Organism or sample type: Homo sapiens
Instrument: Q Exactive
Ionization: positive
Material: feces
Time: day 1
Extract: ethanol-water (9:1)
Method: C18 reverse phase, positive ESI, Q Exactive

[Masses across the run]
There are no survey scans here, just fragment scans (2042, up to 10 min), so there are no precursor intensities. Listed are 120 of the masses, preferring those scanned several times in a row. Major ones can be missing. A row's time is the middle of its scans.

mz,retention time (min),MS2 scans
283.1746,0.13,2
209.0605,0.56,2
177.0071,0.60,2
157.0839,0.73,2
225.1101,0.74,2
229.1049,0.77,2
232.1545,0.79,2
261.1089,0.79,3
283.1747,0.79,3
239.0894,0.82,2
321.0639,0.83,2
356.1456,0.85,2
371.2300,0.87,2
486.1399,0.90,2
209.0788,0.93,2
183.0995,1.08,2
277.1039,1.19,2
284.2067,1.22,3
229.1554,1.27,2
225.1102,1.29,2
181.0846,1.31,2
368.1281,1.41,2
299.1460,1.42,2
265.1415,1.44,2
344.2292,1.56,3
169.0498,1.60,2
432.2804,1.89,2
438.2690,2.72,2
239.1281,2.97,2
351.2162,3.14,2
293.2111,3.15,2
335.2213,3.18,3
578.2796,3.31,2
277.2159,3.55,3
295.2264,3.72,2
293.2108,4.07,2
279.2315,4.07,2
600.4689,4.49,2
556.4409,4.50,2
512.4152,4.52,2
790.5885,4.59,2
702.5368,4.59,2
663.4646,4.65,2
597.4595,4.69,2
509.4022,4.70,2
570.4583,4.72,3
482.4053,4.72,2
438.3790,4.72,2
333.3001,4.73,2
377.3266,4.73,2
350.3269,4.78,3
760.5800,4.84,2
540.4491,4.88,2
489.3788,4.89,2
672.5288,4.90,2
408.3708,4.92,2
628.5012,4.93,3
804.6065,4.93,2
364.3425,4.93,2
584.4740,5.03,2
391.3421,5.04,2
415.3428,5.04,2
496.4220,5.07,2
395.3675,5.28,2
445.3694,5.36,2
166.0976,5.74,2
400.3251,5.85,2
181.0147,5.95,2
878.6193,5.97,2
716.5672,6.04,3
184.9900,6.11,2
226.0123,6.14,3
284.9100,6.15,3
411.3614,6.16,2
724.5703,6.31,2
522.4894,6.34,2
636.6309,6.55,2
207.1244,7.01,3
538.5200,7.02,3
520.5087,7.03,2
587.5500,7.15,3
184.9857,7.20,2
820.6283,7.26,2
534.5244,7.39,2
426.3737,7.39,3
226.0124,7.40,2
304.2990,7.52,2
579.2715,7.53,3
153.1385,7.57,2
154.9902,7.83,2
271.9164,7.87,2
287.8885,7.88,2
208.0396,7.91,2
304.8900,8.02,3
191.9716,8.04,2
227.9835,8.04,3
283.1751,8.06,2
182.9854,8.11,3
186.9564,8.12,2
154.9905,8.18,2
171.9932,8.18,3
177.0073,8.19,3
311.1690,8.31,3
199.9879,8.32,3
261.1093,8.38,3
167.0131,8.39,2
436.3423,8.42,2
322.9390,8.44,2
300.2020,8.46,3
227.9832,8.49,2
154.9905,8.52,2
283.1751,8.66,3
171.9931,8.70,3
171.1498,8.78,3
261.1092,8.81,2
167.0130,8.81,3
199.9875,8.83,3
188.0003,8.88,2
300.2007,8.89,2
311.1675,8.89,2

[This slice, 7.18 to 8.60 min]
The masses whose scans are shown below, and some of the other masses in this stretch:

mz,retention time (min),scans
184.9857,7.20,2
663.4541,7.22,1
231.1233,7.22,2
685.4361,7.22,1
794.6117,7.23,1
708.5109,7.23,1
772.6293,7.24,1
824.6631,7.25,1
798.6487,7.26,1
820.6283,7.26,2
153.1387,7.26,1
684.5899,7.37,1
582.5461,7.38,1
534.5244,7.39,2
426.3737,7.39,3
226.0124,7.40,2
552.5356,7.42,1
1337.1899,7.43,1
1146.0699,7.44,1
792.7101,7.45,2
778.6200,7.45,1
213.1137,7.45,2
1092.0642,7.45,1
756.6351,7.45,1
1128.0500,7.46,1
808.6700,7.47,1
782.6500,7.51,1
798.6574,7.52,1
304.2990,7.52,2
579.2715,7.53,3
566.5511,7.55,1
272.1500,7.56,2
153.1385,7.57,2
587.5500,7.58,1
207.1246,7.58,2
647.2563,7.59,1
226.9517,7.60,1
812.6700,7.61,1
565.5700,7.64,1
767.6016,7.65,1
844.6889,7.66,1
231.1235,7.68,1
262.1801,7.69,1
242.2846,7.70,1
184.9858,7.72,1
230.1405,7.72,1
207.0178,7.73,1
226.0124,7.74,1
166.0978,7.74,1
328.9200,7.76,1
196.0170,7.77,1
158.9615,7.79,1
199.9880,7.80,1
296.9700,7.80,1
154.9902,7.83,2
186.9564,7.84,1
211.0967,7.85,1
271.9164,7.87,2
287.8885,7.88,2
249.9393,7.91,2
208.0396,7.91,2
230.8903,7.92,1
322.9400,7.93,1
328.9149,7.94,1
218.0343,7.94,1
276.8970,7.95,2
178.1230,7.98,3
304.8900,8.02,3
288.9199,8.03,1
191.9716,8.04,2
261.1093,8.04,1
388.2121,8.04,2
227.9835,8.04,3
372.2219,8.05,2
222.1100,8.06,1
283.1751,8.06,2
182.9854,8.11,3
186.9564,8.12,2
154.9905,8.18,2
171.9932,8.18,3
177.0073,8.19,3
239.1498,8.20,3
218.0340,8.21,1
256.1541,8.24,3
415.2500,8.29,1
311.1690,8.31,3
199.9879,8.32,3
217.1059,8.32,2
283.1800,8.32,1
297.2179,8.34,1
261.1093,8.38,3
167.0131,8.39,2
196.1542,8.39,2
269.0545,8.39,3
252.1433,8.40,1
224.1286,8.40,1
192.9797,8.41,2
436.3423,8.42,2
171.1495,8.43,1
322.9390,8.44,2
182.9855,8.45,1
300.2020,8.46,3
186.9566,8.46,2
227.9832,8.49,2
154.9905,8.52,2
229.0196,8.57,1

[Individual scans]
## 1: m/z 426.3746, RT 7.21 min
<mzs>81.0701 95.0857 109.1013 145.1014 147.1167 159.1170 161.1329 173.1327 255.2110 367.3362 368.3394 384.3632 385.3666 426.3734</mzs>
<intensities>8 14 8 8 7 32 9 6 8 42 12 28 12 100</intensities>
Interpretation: Tentative composition C29H48NO+. Class: Steroids and steroid derivatives.
Peaks: 426.3734 precursor; 384.3632 C27H46N+ loss of C2H2O; 367.3362 C27H43+ loss of C2H5NO; 255.2110 C19H27+; 173.1327 C13H17+; 161.1329 C12H17+; 159.1170 C12H15+; 147.1167 C11H15+; 145.1014 C11H13+; 109.1013 C8H13+; 95.0857 C7H11+; 81.0701 C6H9+
Candidates, with the chance of each: CC(=O)NC1CCC2(C)C(=CC=C3C2CCC2(C)C3CCC2C(C)CCCC(C)C)C1 as [M+H]+ (7%); CC(=O)NC1CC2C3CCC(C(C)CCCC(C)C)C3(C)CCC2C2(C)CCC(O)CC12O as [M+H-2H2O]+ (4%); other (89%)

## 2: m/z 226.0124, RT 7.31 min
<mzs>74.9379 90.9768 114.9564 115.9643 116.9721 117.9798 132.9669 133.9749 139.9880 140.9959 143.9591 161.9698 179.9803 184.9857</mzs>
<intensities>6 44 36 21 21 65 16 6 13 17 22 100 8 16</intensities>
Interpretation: Likely inorganic or metal-containing ion.

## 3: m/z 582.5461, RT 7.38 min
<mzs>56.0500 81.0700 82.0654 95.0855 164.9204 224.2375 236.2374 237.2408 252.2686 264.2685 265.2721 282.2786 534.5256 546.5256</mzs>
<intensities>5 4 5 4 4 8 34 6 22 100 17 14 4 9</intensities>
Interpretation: Lipid Cer 36:1;O3 (C36H71NO4, [M+H]+); chains and positions are not fixed.
Peaks: 546.5256 C36H68NO2+ loss of 2 H2O; 534.5256 C35H68NO2+ loss of CH4O2; 282.2786 C18H36NO+; 264.2685 C18H34N+; 252.2686 C17H34N+; 236.2374 C16H30N+; 224.2375 C15H30N+; 82.0654 C5H8N+; 81.0700 C6H9+; 56.0500 C3H6N+

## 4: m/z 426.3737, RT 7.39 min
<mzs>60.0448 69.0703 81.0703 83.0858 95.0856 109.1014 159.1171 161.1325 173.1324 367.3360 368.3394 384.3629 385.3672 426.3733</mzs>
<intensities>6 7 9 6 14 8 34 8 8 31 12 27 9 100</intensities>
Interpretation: Tentative composition C29H48NO+. Class: Steroids and steroid derivatives.
Peaks: 426.3733 precursor; 384.3629 C27H46N+ loss of C2H2O; 367.3360 C27H43+ loss of C2H5NO; 173.1324 C13H17+; 161.1325 C12H17+; 159.1171 C12H15+; 109.1014 C8H13+; 95.0856 C7H11+; 83.0858 C6H11+; 81.0703 C6H9+; 69.0703 C5H9+; 60.0448 C2H6NO+
Candidates, with the chance of each: CC(=O)NC1CCC2(C)C(=CC=C3C2CCC2(C)C3CCC2C(C)CCCC(C)C)C1 as [M+H]+ (7%); CC(=O)NC1CC2C3CCC(C(C)CCCC(C)C)C3(C)CCC2C2(C)CCC(O)CC12O as [M+H-2H2O]+ (4%); other (89%)

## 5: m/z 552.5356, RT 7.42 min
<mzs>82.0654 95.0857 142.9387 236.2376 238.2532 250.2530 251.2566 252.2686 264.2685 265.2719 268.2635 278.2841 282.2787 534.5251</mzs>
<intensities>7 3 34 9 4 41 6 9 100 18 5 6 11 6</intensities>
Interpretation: Cer 35:1;O2, C35H69NO3, [M+H]+; ceramide by its class-specific fragments.
Peaks: 534.5251 C35H68NO2+ loss of H2O; 282.2787 C18H36NO+; 278.2841 C19H36N+; 268.2635 C17H34NO+; 264.2685 C18H34N+; 252.2686 C17H34N+; 250.2530 C17H32N+; 236.2376 C16H30N+; 82.0654 C5H8N+

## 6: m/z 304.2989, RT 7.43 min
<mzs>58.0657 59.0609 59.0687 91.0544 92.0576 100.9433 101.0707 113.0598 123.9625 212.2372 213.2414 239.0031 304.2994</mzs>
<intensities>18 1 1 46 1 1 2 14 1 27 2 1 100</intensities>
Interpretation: Benzododecinium, CCCCCCCCCCCC[N+](C)(C)Cc1ccccc1 or a close isomer (C21H38N, [M]+). Class: Benzene and substituted derivatives.
Peaks: 304.2994 precursor; 212.2372 C14H30N+ loss of C7H8; 91.0544 C7H7+; 58.0657 C3H8N+

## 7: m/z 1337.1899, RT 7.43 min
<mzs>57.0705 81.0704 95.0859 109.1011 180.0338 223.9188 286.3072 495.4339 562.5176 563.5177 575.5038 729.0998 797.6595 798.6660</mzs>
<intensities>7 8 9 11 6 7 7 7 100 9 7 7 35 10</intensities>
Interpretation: Fragments with one fitting formula: 109.1011 C8H13+, 95.0859 C7H11+, 81.0704 C6H9+, 57.0705 C4H9+. No formula scored well. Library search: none.

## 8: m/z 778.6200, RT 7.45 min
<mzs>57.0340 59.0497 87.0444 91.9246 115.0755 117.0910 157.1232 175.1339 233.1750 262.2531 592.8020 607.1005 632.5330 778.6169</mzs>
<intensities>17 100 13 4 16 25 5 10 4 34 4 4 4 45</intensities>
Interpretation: Probably HexCer 38:1;O2, C44H85NO8, as [M+Na]+. This ion alone may not settle the call.
Peaks: 778.6169 precursor; 262.2531 C18H32N+; 175.1339 C9H19O3+; 157.1232 C9H17O2+; 117.0910 C6H13O2+; 115.0755 C6H11O2+; 87.0444 C4H7O2+; 59.0497 C3H7O+; 57.0340 C3H5O+

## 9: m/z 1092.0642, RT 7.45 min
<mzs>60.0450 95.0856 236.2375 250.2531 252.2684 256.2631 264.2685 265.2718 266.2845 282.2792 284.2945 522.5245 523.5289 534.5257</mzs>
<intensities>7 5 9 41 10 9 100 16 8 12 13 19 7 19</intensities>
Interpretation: Fragments with one fitting formula: 95.0856 C7H11+, 60.0450 C2H6NO+. No formula scored well. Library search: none.

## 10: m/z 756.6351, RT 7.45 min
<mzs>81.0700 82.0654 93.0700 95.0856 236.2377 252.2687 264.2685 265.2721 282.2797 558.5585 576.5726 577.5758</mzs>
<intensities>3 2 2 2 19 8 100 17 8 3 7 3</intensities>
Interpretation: Comes out with scan 8, and the two masses fit one molecule, C44H85NO8, as [M+Na]+ there and [M+H]+ here. HexCer 18:1;O2/20:0, C44H85NO8, [M+H]+; hexosylceramide by its class-specific fragments.
Peaks: 576.5726 C38H74NO2+; 282.2797 C18H36NO+; 264.2685 C18H34N+; 252.2687 C17H34N+; 236.2377 C16H30N+

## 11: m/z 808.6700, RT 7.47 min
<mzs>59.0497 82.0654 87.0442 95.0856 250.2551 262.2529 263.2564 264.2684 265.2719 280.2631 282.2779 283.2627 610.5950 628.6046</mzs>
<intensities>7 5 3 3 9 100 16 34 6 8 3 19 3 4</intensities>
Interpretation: hexosylceramide; HexCer 42:3;O2; C48H89NO8; [M+H]+.
Peaks: 628.6046 C42H78NO2+; 283.2627 C18H35O2+; 280.2631 C18H34NO+; 264.2684 C18H34N+; 262.2529 C18H32N+; 82.0654 C5H8N+; 59.0497 C3H7O+

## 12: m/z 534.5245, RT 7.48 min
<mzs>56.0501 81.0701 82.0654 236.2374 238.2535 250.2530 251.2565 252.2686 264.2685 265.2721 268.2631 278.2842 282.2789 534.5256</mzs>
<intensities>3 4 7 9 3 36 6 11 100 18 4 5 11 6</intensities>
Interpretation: Appears at about the same time as scan 5, and together they fit one molecule, C35H69NO3, as [M+H]+ there and [M+H-H2O]+ here. So this ion is probably C35H68NO2+.
Peaks: 534.5256 precursor; 282.2789 C18H36NO+; 278.2842 C19H36N+; 264.2685 C18H34N+; 252.2686 C17H34N+; 250.2530 C17H32N+; 236.2374 C16H30N+; 82.0654 C5H8N+

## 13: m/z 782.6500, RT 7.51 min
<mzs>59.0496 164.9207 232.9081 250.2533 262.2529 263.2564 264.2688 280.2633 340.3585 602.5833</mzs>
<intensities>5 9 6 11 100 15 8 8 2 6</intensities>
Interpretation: A weak lead: HexCer 40:2;O2, C46H87NO8, [M+H]+.
Peaks: 280.2633 C18H34NO+; 264.2688 C18H34N+; 262.2529 C18H32N+; 250.2533 C17H32N+; 59.0496 C3H7O+

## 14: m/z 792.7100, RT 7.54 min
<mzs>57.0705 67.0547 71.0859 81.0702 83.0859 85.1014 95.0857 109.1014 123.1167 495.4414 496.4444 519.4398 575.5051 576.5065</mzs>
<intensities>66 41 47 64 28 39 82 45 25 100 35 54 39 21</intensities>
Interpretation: Level 3: TG 46:2 | C49H90O6 | [M+NH4]+. Only the total of carbons and double bonds is known.
Peaks: 575.5051 C37H67O4+; 519.4398 C33H59O4+; 495.4414 C31H59O4+; 123.1167 C9H15+; 109.1014 C8H13+; 95.0857 C7H11+; 85.1014 C6H13+; 83.0859 C6H11+; 81.0702 C6H9+; 71.0859 C5H11+; 67.0547 C5H7+; 57.0705 C4H9+

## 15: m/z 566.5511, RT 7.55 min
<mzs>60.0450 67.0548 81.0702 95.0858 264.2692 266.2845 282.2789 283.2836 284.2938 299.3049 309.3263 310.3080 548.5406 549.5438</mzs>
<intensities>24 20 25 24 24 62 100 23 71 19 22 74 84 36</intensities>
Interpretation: C36H72NO3+; most likely C36H71NO3 as [M+H]+. No structure assigned. Class: Sphingolipids. This scan alone may not settle the call.
Peaks: 548.5406 C36H70NO2+ loss of H2O; 284.2938 C18H38NO+; 282.2789 C18H36NO+; 266.2845 C18H36N+; 264.2692 C18H34N+; 95.0858 C7H11+; 81.0702 C6H9+; 67.0548 C5H7+; 60.0450 C2H6NO+

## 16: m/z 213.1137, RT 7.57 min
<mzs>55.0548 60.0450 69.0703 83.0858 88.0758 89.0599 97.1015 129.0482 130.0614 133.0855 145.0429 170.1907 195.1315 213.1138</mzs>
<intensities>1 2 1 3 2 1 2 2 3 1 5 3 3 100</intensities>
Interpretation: Tentative composition C12H13N4+. This ion alone may not settle the call.

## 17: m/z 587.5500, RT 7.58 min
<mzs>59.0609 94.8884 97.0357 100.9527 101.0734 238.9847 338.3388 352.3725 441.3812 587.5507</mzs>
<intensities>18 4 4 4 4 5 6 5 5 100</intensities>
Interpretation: Tentative composition C36H72N2NaO2+. This ion alone may not settle the call.

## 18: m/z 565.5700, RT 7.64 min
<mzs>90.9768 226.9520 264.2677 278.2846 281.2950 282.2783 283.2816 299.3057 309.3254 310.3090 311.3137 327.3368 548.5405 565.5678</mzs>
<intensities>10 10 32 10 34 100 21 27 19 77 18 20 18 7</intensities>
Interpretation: [M+H]+ of C36H72N2O2; probably N-[2-(hexadecanoylamino)ethyl]octadecanamide, CCCCCCCCCCCCCCCCCC(=O)NCCNC(=O)CCCCCCCCCCCCCCC or a near isomer.
Peaks: 565.5678 precursor; 548.5405 C36H70NO2+ loss of NH3; 327.3368 C20H43N2O+; 310.3090 C20H40NO+; 309.3254 C20H41N2+; 299.3057 C18H39N2O+; 282.2783 C18H36NO+; 281.2950 C18H37N2+; 278.2846 C19H36N+; 264.2677 C18H34N+

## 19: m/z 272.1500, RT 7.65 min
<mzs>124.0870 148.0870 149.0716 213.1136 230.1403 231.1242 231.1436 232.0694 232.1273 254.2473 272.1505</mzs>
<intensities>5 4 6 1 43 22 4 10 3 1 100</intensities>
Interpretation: The ion is C14H18N5O+. This ion alone may not settle the call.
Peaks: 272.1505 precursor; 231.1242 C12H15N4O+ loss of C2H3N; 230.1403 C12H16N5+ loss of C2H2O; 149.0716 C8H9N2O+; 148.0870 C8H10N3+; 124.0870 C6H10N3+

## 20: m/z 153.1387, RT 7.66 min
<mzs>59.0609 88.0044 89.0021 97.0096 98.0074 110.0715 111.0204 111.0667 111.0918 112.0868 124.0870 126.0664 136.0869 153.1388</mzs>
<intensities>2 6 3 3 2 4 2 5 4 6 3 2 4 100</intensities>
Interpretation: Tentative composition C9H17N2+.

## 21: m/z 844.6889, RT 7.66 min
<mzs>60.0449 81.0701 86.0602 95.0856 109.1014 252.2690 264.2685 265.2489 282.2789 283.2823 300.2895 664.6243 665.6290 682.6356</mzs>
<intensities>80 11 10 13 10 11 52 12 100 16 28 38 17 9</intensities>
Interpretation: C48H94NO10+; most likely C48H93NO10 as [M+H]+. No structure assigned.
Peaks: 682.6356 C42H84NO5+; 664.6243 C42H82NO4+; 300.2895 C18H38NO2+; 282.2789 C18H36NO+; 264.2685 C18H34N+; 252.2690 C17H34N+; 109.1014 C8H13+; 95.0856 C7H11+; 86.0602 C4H8NO+; 81.0701 C6H9+; 60.0449 C2H6NO+

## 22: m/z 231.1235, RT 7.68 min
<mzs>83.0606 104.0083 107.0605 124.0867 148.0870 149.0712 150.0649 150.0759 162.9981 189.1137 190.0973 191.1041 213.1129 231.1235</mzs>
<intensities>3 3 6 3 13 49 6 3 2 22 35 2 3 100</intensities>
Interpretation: The ion is C12H15N4O+.
Peaks: 231.1235 precursor; 213.1129 C12H13N4+ loss of H2O; 190.0973 C10H12N3O+ loss of C2H3N; 189.1137 C10H13N4+ loss of C2H2O; 149.0712 C8H9N2O+ loss of C4H6N2; 148.0870 C8H10N3+ loss of C4H5NO; 124.0867 C6H10N3+; 107.0605 C6H7N2+; 83.0606 C4H7N2+

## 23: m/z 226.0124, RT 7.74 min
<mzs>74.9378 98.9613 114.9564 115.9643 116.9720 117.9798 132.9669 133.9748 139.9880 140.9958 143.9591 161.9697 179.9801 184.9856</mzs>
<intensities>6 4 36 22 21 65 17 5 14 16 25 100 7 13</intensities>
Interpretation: Likely inorganic or metal-containing ion.

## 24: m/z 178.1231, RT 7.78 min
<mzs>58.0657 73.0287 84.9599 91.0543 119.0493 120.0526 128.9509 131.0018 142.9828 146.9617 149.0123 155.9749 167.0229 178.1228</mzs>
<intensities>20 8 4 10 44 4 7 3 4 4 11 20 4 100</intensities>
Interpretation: C11H16NO+; most likely C11H16NO as [M]+. No structure assigned.
Peaks: 178.1228 precursor; 119.0493 C8H7O+ loss of C3H9N; 91.0543 C7H7+ loss of C4H9NO; 58.0657 C3H8N+
Candidates for C11H16NO [M]+, with the chance of each: trimethyl(phenacyl)azanium, C[N+](C)(C)CC(=O)c1ccccc1 (15%); (2-formylphenyl)methyl-trimethylazanium, C[N+](C)(C)Cc1ccccc1C=O (13%); (4-formylphenyl)methyl-trimethylazanium, C[N+](C)(C)Cc1ccc(C=O)cc1 (4%); other (68%)

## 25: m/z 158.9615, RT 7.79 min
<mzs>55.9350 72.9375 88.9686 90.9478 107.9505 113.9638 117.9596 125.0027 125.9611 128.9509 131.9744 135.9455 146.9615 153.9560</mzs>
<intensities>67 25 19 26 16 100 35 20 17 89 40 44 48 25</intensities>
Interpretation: Likely salt cluster ion.

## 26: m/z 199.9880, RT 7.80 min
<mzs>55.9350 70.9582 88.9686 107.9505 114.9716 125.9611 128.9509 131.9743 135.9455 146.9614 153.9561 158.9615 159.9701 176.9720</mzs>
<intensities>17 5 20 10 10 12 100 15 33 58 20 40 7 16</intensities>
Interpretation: Likely inorganic or metal-containing ion.

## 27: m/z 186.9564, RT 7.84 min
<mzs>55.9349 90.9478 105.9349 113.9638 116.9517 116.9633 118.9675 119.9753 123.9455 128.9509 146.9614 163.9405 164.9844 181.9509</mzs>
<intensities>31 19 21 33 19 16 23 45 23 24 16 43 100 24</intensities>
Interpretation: Likely inorganic or metal-containing ion.

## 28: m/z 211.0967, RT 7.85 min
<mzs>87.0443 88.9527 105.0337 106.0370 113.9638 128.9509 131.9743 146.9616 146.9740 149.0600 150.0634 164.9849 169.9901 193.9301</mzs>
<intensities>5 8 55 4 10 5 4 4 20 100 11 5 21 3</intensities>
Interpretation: C11H15O4+; most likely C11H14O4 as [M+H]+. No structure assigned.
Peaks: 149.0600 C9H9O2+ loss of C2H6O2; 105.0337 C7H5O+; 87.0443 C4H7O2+
Candidates for C11H14O4 [M+H]+, with the chance of each: 2-(2-Hydroxyethoxy)ethyl benzoate, O=C(OCCOCCO)c1ccccc1 (22%); other (78%)

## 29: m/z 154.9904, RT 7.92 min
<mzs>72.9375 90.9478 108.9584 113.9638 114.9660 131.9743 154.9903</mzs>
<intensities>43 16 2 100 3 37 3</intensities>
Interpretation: Likely inorganic or metal-containing ion.

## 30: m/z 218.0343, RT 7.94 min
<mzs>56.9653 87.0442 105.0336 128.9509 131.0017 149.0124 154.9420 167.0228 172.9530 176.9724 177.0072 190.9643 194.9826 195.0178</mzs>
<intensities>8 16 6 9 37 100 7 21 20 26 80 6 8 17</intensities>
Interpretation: Fragments with one fitting formula: 87.0442 C4H7O2+. No formula scored well. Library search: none.

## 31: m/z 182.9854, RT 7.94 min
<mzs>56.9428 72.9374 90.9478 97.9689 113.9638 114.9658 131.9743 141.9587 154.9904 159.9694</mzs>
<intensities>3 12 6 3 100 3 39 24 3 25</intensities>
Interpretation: Likely inorganic or metal-containing ion.

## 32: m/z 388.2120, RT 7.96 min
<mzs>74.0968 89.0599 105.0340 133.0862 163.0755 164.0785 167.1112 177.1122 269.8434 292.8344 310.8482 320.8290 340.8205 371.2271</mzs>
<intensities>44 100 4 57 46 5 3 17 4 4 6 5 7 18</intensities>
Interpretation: Tentative composition C22H30NO5+.
Peaks: 163.0755 C10H11O2+; 105.0340 C7H5O+; 74.0968 C4H12N+

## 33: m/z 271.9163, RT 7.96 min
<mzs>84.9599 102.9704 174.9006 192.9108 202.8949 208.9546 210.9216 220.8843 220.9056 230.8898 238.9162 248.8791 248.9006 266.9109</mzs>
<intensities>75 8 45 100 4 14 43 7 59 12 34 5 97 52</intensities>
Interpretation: Likely inorganic or metal-containing ion.

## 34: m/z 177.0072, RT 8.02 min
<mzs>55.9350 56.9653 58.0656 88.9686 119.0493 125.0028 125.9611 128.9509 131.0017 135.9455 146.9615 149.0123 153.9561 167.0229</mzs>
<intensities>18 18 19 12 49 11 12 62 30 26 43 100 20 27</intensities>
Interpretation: Likely metal adduct ion.

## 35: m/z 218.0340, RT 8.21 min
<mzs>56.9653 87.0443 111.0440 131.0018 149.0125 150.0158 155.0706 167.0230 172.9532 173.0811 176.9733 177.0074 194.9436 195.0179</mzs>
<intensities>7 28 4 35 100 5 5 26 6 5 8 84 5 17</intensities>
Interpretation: Likely metal adduct ion.

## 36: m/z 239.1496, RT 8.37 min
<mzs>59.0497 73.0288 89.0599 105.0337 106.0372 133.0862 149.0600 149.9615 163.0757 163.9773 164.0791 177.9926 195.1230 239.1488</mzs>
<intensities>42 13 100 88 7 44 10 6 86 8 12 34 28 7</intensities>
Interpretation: Tentatively pentaethylene glycol, OCCOCCOCCOCCOCCO or a related isomer (C10H22O6, [M+H]+).
Peaks: 239.1488 precursor; 195.1230 C8H19O5+ loss of C2H4O; 133.0862 C6H13O3+; 105.0337 C7H5O+; 89.0599 C4H9O2+; 73.0288 C3H5O2+; 59.0497 C3H7O+
Candidates for C10H22O6 [M+H]+, with the chance of each: pentaethylene glycol, OCCOCCOCCOCCOCCO (31%); other (69%)

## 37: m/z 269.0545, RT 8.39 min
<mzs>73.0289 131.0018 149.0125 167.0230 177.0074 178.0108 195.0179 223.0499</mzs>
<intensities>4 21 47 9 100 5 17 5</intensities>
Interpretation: Likely metal adduct ion.

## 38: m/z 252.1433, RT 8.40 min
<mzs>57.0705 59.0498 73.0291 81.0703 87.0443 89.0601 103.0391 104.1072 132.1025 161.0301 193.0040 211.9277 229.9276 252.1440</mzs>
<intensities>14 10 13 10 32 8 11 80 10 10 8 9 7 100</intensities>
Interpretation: Tentative composition C10H22NO6+.
Peaks: 252.1440 precursor; 132.1025 C6H14NO2+; 104.1072 C5H14NO+; 103.0391 C4H7O3+; 89.0601 C4H9O2+; 87.0443 C4H7O2+; 81.0703 C6H9+; 73.0291 C3H5O2+; 59.0498 C3H7O+; 57.0705 C4H9+
Candidates for C10H22NO6 [M]+, with the chance of each: C[N+](C)(C)CCOC(=O)C(O)C(O)C(O)CO (in silico) (16%); other (84%)

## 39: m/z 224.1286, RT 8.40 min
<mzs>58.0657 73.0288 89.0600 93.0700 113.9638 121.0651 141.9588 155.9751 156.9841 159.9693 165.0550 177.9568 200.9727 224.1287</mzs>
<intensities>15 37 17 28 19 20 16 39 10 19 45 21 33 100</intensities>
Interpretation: The ion is C12H18NO3+. This scan alone may not settle the call.

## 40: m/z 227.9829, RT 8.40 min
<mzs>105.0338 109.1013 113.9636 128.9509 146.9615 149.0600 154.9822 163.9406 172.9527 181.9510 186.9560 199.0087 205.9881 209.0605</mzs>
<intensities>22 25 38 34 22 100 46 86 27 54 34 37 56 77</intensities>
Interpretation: Reads as iron adduct ion (FeC6H8N2O4+).

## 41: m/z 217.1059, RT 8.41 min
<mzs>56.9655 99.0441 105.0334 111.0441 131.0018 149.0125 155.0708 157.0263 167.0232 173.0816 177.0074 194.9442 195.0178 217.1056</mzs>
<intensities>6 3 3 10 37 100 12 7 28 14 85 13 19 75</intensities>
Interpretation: Tentative composition C10H17O5+. The call may need more than this one scan. Much of the strong signal is not assigned to this ion.

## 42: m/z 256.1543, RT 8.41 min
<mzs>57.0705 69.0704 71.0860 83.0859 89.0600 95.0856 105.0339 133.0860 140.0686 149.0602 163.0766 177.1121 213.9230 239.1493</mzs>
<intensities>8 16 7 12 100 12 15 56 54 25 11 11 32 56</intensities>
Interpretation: Tentative composition C13H22NO4+. This ion alone may not settle the call.
Peaks: 177.1121 C8H17O4+ loss of C5H5N; 163.0766 C10H11O2+; 133.0860 C6H13O3+; 105.0339 C7H5O+; 95.0856 C7H11+; 89.0600 C4H9O2+; 83.0859 C6H11+; 71.0860 C5H11+; 69.0704 C5H9+; 57.0705 C4H9+

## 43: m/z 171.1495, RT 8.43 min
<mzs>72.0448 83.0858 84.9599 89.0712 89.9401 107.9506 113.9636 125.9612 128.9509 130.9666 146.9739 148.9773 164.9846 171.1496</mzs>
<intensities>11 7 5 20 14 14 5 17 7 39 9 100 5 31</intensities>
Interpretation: Tentative composition C9H19N2O+. Much of the strong signal is not assigned to this ion.

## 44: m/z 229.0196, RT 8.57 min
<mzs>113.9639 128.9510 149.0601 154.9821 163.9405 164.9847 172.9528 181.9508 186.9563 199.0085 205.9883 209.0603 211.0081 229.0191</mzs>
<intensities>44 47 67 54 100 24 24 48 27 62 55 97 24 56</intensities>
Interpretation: Neutral losses: CH2O to 199.0085. No formula scored well. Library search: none.

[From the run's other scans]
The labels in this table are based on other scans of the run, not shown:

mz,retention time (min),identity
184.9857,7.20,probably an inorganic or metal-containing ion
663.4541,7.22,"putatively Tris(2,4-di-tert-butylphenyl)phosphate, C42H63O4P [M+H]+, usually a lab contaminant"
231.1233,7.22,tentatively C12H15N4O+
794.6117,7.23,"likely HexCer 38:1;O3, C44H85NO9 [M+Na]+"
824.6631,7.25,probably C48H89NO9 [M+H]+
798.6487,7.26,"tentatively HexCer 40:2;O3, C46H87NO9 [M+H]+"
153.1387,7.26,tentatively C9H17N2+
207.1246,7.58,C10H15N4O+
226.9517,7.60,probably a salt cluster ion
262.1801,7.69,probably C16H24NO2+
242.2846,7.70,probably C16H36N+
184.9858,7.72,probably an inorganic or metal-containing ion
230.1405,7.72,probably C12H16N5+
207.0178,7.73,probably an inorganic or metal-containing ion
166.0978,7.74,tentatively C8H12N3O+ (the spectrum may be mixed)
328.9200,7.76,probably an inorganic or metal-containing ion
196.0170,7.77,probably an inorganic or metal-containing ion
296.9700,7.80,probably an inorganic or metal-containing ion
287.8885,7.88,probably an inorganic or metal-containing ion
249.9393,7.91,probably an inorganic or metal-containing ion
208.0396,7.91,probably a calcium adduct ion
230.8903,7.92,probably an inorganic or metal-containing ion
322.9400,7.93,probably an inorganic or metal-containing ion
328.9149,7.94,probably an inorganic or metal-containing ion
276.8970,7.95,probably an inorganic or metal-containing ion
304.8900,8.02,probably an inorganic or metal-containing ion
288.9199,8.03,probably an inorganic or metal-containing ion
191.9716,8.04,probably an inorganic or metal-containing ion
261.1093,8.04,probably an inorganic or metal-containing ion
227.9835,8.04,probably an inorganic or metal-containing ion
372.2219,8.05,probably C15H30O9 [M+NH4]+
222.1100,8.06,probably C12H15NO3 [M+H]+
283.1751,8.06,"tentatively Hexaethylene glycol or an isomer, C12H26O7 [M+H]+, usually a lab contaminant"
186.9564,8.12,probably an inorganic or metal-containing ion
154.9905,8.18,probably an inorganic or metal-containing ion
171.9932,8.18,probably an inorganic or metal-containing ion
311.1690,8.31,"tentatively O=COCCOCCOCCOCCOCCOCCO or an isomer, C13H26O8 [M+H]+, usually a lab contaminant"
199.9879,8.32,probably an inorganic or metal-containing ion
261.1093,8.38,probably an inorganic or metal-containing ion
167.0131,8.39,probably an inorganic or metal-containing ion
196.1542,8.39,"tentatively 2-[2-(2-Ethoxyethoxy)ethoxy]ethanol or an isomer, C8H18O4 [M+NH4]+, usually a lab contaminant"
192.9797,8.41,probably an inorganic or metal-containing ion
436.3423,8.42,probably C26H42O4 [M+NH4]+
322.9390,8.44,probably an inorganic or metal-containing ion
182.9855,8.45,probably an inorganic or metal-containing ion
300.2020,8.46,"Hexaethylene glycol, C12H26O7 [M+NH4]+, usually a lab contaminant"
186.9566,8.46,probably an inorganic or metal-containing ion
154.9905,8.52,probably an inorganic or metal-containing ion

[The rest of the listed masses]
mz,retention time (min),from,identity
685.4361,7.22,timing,"probably [M+Na]+ of the molecule that gives 663.4541 (putatively Tris(2,4-di-tert-butylphenyl)phosphate), usually a lab contaminant"
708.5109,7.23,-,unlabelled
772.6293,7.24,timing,probably [M+H]+ of the molecule that gives 794.6117 (likely HexCer 38:1;O3)
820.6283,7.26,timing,probably [M+Na]+ of the molecule that gives 798.6487 (tentatively HexCer 40:2;O3)
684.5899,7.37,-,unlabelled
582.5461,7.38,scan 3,"Cer 36:1;O3, C36H71NO4 [M+H]+"
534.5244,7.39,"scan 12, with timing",probably [M+H-H2O]+ of the molecule that gives 552.5356 (Cer 35:1;O2)
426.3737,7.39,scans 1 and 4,tentatively C29H48NO+
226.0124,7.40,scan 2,probably an inorganic or metal-containing ion
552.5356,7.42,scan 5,"Cer 35:1;O2, C35H69NO3 [M+H]+"
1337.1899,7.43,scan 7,unlabelled
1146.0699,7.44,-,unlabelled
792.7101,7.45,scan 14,"TG 46:2, C49H90O6 [M+NH4]+"
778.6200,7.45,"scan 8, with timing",probably [M+Na]+ of the molecule that gives 756.6351 (HexCer 18:1;O2/20:0)
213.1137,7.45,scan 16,tentatively C12H13N4+
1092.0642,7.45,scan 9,unlabelled
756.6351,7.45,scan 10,"HexCer 18:1;O2/20:0, C44H85NO8 [M+H]+"
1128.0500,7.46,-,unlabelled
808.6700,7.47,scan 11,"HexCer 42:3;O2, C48H89NO8 [M+H]+"
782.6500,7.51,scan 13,"tentatively HexCer 40:2;O2, C46H87NO8 [M+H]+"
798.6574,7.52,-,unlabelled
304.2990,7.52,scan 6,"Benzododecinium or an isomer, C21H38N [M]+, usually a lab contaminant"
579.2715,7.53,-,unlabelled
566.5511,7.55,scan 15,probably C36H71NO3 [M+H]+
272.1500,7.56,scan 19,probably C14H18N5O+
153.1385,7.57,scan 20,tentatively C9H17N2+
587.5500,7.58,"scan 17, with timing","probably [M+Na]+ of the molecule that gives 565.5700 (likely N-[2-(hexadecanoylamino)ethyl]octadecanamide or an isomer), usually a lab contaminant"
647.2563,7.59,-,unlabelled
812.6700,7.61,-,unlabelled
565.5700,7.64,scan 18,"likely N-[2-(hexadecanoylamino)ethyl]octadecanamide or an isomer, C36H72N2O2 [M+H]+, usually a lab contaminant"
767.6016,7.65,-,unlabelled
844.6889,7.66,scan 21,probably C48H93NO10 [M+H]+
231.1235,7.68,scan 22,C12H15N4O+
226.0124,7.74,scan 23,probably an inorganic or metal-containing ion
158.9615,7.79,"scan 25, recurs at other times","probably a salt cluster ion (perhaps background, or a peak's tail)"
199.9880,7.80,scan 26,probably an inorganic or metal-containing ion
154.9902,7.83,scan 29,probably an inorganic or metal-containing ion
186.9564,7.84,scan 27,probably an inorganic or metal-containing ion
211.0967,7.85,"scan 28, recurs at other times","probably C11H14O4 [M+H]+ (perhaps background, or a peak's tail)"
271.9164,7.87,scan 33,probably an inorganic or metal-containing ion
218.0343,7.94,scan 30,unlabelled
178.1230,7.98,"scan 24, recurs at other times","probably C11H16NO [M]+ (perhaps background, or a peak's tail)"
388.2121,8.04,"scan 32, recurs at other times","tentatively C22H30NO5+ (perhaps background, or a peak's tail)"
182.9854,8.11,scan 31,probably an inorganic or metal-containing ion
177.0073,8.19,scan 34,probably a metal adduct ion
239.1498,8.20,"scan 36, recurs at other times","tentatively pentaethylene glycol or an isomer, C10H22O6 [M+H]+, usually a lab contaminant (perhaps background, or a peak's tail)"
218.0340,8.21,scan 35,probably a metal adduct ion
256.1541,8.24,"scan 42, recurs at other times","tentatively C13H22NO4+ (perhaps background, or a peak's tail)"
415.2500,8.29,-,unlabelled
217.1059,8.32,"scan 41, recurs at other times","tentatively C10H17O5+ (the spectrum may be mixed) (perhaps background, or a peak's tail)"
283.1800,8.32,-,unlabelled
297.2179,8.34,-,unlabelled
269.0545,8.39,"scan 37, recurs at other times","probably a metal adduct ion (perhaps background, or a peak's tail)"
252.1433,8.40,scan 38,tentatively C10H22NO6+
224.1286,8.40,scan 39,probably C12H18NO3+
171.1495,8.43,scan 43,tentatively C9H19N2O+ (the spectrum may be mixed)
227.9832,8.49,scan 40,probably an iron adduct ion
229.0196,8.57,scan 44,unlabelled

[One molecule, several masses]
- At 7.22 min, 2 masses probably come from one molecule, putatively Tris(2,4-di-tert-butylphenyl)phosphate (C42H63O4P), usually a lab contaminant: 663.4541 [M+H]+ and 685.4361 [M+Na]+.
- At 7.23 min, 2 masses probably come from one molecule, likely HexCer 38:1;O3 (C44H85NO9): 794.6117 [M+Na]+ and 772.6293 [M+H]+.
- At 7.26 min, 2 masses probably come from one molecule, tentatively HexCer 40:2;O3 (C46H87NO9): 798.6487 [M+H]+ and 820.6283 [M+Na]+.
- At 7.42 min, 2 masses probably come from one molecule, Cer 35:1;O2 (C35H69NO3): 552.5356 [M+H]+ and 534.5244 [M+H-H2O]+.
- At 7.45 min, 2 masses probably come from one molecule, HexCer 18:1;O2/20:0 (C44H85NO8): 756.6351 [M+H]+ and 778.6200 [M+Na]+.
- At 7.64 min, 2 masses probably come from one molecule, likely N-[2-(hexadecanoylamino)ethyl]octadecanamide or an isomer (C36H72N2O2), usually a lab contaminant: 565.5700 [M+H]+ and 587.5500 [M+Na]+.